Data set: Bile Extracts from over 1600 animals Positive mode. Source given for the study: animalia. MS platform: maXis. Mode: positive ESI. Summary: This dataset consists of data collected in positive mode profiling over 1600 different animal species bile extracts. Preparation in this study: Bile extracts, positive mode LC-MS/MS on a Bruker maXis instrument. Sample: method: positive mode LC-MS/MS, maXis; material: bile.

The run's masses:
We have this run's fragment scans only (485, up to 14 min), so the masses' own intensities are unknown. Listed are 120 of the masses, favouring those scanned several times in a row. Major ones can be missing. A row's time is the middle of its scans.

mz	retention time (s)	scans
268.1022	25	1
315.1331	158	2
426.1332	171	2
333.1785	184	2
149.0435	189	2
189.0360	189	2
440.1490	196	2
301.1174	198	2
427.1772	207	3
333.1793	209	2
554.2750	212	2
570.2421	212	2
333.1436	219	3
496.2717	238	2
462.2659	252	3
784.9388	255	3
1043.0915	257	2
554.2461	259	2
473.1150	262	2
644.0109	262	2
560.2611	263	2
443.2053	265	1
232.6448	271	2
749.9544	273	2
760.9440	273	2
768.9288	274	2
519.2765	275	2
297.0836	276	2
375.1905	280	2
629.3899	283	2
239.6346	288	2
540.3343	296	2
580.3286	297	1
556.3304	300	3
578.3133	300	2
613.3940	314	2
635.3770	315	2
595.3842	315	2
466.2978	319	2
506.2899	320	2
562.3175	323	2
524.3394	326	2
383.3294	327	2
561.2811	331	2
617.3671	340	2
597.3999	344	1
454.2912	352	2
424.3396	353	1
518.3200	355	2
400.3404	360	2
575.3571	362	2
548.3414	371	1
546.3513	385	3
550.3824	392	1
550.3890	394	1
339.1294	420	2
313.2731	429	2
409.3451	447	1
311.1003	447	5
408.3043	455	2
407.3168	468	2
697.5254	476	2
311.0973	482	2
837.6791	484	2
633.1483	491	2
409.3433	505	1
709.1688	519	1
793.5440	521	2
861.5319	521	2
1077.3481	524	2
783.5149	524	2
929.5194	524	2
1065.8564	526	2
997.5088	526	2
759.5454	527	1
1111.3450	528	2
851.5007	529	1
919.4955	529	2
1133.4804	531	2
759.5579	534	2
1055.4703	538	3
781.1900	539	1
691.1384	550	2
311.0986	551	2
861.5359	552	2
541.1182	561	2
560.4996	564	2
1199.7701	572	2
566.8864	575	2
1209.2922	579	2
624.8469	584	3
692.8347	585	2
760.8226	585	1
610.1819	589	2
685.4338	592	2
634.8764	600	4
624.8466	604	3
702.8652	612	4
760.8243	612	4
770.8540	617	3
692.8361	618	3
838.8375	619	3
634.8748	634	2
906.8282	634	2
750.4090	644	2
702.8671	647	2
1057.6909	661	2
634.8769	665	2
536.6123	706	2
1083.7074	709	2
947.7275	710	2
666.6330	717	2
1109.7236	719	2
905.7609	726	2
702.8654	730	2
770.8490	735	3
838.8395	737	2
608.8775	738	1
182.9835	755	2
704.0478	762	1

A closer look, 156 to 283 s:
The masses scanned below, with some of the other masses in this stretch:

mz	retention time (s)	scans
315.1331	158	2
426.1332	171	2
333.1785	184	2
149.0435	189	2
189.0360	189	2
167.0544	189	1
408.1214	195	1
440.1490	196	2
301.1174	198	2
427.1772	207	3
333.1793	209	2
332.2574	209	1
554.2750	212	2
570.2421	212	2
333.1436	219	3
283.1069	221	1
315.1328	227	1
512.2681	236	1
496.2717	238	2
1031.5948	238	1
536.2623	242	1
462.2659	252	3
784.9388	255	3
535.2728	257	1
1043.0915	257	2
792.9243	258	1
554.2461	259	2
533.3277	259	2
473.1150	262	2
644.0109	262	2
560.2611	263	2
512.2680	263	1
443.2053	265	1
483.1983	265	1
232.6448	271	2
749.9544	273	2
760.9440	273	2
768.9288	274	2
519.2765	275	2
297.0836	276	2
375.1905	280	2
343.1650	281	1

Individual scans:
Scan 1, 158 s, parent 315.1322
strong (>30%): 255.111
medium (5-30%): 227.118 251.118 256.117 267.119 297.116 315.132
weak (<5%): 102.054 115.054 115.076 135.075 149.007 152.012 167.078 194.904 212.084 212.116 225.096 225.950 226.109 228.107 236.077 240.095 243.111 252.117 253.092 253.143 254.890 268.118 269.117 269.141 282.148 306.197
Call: Likely formula C17H18N2O4 ([M+H]+, ion C17H19N2O4+).
Peak formulas, by exact mass:
315.132 C17H19N2O4+ precursor
255.111 C15H15N2O2+ (C2H4O2 lost)
251.118 C16H15N2O+ (CH2O2 + H2O lost)
227.118 C14H15N2O+ (C3H4O3 lost)
Possible structures for C17H18N2O4 [M+H]+ (probability):
DMCM, CCc1c(C(=O)OC)ncc2[nH]c3cc(OC)c(OC)cc3c12, p=0.17
other, p=0.83

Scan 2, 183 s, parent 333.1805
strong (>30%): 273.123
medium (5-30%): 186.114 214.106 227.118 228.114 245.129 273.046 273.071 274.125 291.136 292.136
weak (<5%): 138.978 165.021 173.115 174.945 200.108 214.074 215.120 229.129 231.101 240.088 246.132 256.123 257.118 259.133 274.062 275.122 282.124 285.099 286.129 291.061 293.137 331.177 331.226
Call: Candidate ion formulas, none certain: C18H25N2O4+ 0.18.

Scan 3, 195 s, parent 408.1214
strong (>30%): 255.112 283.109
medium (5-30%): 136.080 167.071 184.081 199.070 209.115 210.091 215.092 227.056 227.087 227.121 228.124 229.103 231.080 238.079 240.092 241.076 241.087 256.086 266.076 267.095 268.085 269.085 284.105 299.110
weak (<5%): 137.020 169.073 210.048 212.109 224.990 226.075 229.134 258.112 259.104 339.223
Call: Likely formula C18H21N3O6S ([M+H]+, ion C18H22N3O6S+). A better scan would help confirm this.
Peak formulas, by exact mass:
284.105 C12H18N3O3S+
269.085 C13H17O4S+
266.076 C11H12N3O5+
256.086 C17H10N3+
255.112 C15H15N2O2+
241.076 C17H9N2+
240.092 C11H16N2O2S+•
229.134 C14H17N2O+
229.103 C15H17S+
227.056 C10H11O6+
226.075 C7H16NO5S+
212.109 C11H18NOS+
199.070 C8H11N2O4+
184.081 C5H14NO6+
137.020 C2H5N2O5+
136.080 C5H14NOS+

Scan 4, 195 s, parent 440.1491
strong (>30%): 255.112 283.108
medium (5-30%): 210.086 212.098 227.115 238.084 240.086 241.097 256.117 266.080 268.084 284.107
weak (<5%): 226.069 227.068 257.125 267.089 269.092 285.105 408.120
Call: Candidate ion formulas, none certain: C19H26N3O7S+ 0.13.

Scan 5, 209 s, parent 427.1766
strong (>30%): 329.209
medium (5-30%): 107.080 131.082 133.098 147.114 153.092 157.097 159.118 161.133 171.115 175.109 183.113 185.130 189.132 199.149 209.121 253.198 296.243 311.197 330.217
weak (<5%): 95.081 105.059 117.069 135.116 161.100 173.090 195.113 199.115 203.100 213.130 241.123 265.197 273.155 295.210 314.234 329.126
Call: Tentative composition C21H31O7S+. A better scan would help confirm this.
Peak formulas, by exact mass:
330.217 C21H30O3+•
329.209 C21H29O3+ (H2O4S lost)
265.197 C17H29S+
241.123 C16H17O2+
209.121 C9H21O3S+
199.115 C11H19OS+
117.069 C9H9+

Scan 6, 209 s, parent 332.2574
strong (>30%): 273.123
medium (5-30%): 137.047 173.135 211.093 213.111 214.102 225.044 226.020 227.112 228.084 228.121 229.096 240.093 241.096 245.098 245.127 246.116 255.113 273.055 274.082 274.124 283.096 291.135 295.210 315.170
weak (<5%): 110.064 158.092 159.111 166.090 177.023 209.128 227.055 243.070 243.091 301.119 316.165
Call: Tentative composition C21H34NO2+. Much of the strong signal is not assigned to this ion.

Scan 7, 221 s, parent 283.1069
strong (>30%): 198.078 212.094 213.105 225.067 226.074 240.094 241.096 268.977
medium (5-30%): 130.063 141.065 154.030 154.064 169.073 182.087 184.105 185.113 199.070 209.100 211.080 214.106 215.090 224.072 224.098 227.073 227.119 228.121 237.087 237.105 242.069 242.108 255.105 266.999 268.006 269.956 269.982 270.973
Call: Likely formula C16H14N2O3 ([M+H]+, ion C16H15N2O3+).

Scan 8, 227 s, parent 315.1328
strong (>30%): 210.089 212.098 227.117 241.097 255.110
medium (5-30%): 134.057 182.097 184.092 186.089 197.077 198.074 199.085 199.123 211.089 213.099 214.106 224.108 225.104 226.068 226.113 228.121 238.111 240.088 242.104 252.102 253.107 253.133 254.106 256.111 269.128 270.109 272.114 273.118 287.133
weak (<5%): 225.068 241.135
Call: Likely formula C17H18N2O4 ([M+H]+, ion C17H19N2O4+).
Peak formulas, by exact mass:
272.114 C15H16N2O3+•
269.128 C16H17N2O2+ (CH2O2 lost)
255.110 C15H15N2O2+ (C2H4O2 lost)
253.133 C16H17N2O+ (CH2O3 lost)
252.102 C16H14NO2+ (CH5NO2 lost)
241.097 C14H13N2O2+ (C3H6O2 lost)
240.088 C14H12N2O2+•
227.117 C14H15N2O+ (C3H4O3 lost)
224.108 C15H14NO+ (C2H5NO3 lost)
213.099 C10H15NO4+•
210.089 C11H14O4+•
199.123 C13H15N2+
199.085 C12H11N2O+
198.074 C9H12NO4+
182.097 C13H12N+

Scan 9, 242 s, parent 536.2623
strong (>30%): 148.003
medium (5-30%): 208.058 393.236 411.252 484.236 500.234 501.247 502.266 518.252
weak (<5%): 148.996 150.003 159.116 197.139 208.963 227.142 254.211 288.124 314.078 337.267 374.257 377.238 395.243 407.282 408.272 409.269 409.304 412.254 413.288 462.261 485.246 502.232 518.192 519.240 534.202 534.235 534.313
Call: Likely formula C26H43NO7S ([M+Na]+, ion C26H43NNaO7S+).
Peak formulas, by exact mass:
519.240 C26H40NaO7S+ (NH3 lost)
518.252 C26H41NNaO6S+ (H2O lost)
208.058 C8H11NNaO4+
Possible structures for C26H43NO7S [M+Na]+ (probability):
7-oxo-taurodeoxycholate, CC(CCC(=O)NCCS(=O)(=O)O)C1CCC2C3C(=O)CC4CC(O)CCC4(C)C3CC(O)C12C, p=0.14
other, p=0.86

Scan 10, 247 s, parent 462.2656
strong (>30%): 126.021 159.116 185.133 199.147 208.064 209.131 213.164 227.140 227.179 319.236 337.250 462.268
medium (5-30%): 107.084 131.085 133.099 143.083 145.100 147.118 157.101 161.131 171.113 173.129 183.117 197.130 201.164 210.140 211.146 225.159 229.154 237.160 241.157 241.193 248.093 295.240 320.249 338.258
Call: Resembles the [M+H-2H2O]+ spectrum of Taurodeoxycholic acid (CC(CCC(=O)NCCS(=O)(=O)O)C1CCC2C3CCC4CC(O)CCC4(C)C3CC(O)C12C, m/z 464.2829); the precursor differs by -H2. 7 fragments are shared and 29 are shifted. That gives C26H40NO4S+. Treat the relationship as a lead only.
Peak formulas, by exact mass:
462.268 C26H40NO4S+ precursor
338.258 C24H34O+•
337.250 C24H33O+
248.093 C10H18NO4S+
241.193 C18H25+
241.157 C17H21O+
227.179 C17H23+
213.164 C16H21+
211.146 C16H19+
209.131 C16H17+
208.064 C7H14NO4S+
201.164 C15H21+
199.147 C15H19+
185.133 C14H17+
183.117 C14H15+
161.131 C12H17+
159.116 C12H15+
157.101 C12H13+
145.100 C11H13+
131.085 C10H11+
126.021 C2H8NO3S+
107.084 C8H11+

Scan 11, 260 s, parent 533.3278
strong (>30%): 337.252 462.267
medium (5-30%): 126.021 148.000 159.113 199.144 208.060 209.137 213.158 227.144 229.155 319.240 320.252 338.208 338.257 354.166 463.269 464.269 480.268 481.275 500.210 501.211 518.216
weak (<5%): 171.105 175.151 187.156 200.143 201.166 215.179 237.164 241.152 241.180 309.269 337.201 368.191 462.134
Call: [M+NH4]+ of C26H45NO7S. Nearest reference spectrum Taurocholic acid, CC(CCC(=O)NCCS(=O)(=O)O)C1CCC2C3C(O)CC4CC(O)CCC4(C)C3CC(O)C12C; the fit is partial, so an isomer is as likely.
Peak formulas, by exact mass:
462.267 C26H40NO4S+
237.164 C18H21+
229.155 C11H21N2O3+
227.144 C16H19O+
213.158 C11H21N2O2+
209.137 C9H21O5+
208.060 C10H10NO4+
201.166 C12H25S+
199.144 C10H19N2O2+
159.113 C7H15N2O2+

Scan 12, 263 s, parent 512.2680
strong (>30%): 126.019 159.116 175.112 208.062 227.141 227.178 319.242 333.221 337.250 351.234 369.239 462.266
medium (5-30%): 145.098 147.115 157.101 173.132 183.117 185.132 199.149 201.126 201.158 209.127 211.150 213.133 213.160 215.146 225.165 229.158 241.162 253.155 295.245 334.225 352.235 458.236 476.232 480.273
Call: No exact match. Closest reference: Taurocholic acid, CC(CCC(=O)NCCS(=O)(=O)O)C1CCC2C3C(O)CC4CC(O)CCC4(C)C3CC(O)C12C ([M+H-H2O]+ 498.2884), shifted by +13.9793 (+O -H2). (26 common, 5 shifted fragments) That gives C26H42NO7S+. The link is tentative.
Peak formulas, by exact mass:
337.250 C24H33O+
333.221 C24H29O+
319.242 C24H31+
295.245 C19H35S+
241.162 C14H25OS+
229.158 C16H21O+
227.178 C17H23+
227.141 C16H19O+
215.146 C12H23OS+
211.150 C13H23S+
201.126 C14H17O+
199.149 C15H19+
185.132 C14H17+
183.117 C14H15+
175.112 C12H15O+
173.132 C13H17+
159.116 C12H15+
157.101 C12H13+
126.019 C5H4NO3+

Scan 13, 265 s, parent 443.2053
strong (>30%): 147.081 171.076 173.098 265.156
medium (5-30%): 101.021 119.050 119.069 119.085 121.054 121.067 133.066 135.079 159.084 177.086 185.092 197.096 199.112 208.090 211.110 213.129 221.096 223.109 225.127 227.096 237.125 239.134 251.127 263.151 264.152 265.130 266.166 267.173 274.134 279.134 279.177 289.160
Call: Tentative composition C25H31O7+. This ion alone may not settle the call.

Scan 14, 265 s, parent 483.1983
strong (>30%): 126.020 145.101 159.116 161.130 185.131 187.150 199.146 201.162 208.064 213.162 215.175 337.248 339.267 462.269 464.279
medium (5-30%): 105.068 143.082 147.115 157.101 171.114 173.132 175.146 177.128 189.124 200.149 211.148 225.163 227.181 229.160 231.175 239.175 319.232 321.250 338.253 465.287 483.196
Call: Tentative composition C26H36KO4S+. This ion alone may not settle the call.

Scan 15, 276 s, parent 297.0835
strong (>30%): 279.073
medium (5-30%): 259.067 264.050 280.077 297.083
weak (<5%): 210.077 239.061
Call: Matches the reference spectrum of Flunixin. Formula C14H11F3N2O2, ion [M+H]+, structure c1ccnc(Nc2cccc(C(F)(F)F)c2C)c1C(=O)O.
Peak formulas, by exact mass:
297.083 C14H12F3N2O2+ precursor
279.073 C14H10F3N2O+ (H2O lost)
264.050 C13H7F3N2O+•
239.061 C11H9F2N2O2+ (C3H3F lost)

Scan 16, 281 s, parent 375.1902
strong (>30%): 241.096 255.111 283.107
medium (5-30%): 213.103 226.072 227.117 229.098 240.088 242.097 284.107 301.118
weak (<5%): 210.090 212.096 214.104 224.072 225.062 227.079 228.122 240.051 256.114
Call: Likely formula C20H26N2O5 ([M+H]+, ion C20H27N2O5+).
Peak formulas, by exact mass:
301.118 C16H17N2O4+ (C4H10O lost)
255.111 C15H15N2O2+
241.096 C14H13N2O2+
240.088 C14H12N2O2+•
229.098 C13H13N2O2+
227.117 C14H15N2O+
226.072 C13H10N2O2+•

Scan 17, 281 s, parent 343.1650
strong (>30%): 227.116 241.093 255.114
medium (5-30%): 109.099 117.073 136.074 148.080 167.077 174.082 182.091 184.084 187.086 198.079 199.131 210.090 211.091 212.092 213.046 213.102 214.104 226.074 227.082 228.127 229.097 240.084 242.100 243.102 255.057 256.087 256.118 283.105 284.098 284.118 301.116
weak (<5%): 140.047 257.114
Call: Likely formula C19H22N2O4 ([M+H]+, ion C19H23N2O4+).
Peak formulas, by exact mass:
301.116 C16H17N2O4+ (C3H6 lost)
256.087 C19H12O+•
255.114 C15H15N2O2+ (C4H8O2 lost)
229.097 C13H13N2O2+
227.116 C14H15N2O+
227.082 C13H11N2O2+
226.074 C13H10N2O2+•
213.102 C13H13N2O+
212.092 C10H14NO4+
210.090 C14H12NO+
187.086 C11H11N2O+

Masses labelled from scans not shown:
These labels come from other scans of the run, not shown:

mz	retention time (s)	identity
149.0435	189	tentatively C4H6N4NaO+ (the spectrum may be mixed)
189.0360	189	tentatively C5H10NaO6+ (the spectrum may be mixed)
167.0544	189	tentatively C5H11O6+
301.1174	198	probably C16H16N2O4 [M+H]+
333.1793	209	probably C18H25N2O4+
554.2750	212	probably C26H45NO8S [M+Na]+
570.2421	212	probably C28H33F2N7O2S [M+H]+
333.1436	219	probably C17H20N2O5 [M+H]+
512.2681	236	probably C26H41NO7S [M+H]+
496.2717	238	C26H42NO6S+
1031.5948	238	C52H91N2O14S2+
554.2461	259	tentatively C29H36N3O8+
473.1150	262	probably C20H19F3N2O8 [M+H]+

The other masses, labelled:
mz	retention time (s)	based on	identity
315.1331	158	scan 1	probably C17H18N2O4 [M+H]+
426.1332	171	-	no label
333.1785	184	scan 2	no label
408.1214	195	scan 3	probably C18H21N3O6S [M+H]+
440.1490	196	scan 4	no label
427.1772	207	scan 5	tentatively C21H31O7S+
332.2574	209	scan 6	tentatively C21H34NO2+ (the spectrum may be mixed)
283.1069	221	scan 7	probably C16H14N2O3 [M+H]+
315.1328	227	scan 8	probably C17H18N2O4 [M+H]+
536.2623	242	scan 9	probably C26H43NO7S [M+Na]+
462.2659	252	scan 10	C26H40NO4S+
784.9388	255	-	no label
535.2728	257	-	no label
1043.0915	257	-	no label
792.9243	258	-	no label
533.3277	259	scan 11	tentatively Taurocholic acid or an isomer, C26H45NO7S [M+NH4]+
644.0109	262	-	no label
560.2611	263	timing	probably [M+2Na-H]+ of the molecule that gives 533.3277 (tentatively Taurocholic acid or an isomer)
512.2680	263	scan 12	C26H42NO7S+
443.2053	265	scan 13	tentatively C25H31O7+
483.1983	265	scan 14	tentatively C26H36KO4S+
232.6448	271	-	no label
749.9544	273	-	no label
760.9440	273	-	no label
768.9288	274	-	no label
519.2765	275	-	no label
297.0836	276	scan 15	putatively Flunixin, C14H11F3N2O2 [M+H]+
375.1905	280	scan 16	probably C20H26N2O5 [M+H]+
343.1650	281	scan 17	probably C19H22N2O4 [M+H]+

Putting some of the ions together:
- At 259 s, 2 masses probably come from one molecule, tentatively Taurocholic acid or an isomer (C26H45NO7S): 533.3277 [M+NH4]+ and 560.2611 [M+2Na-H]+.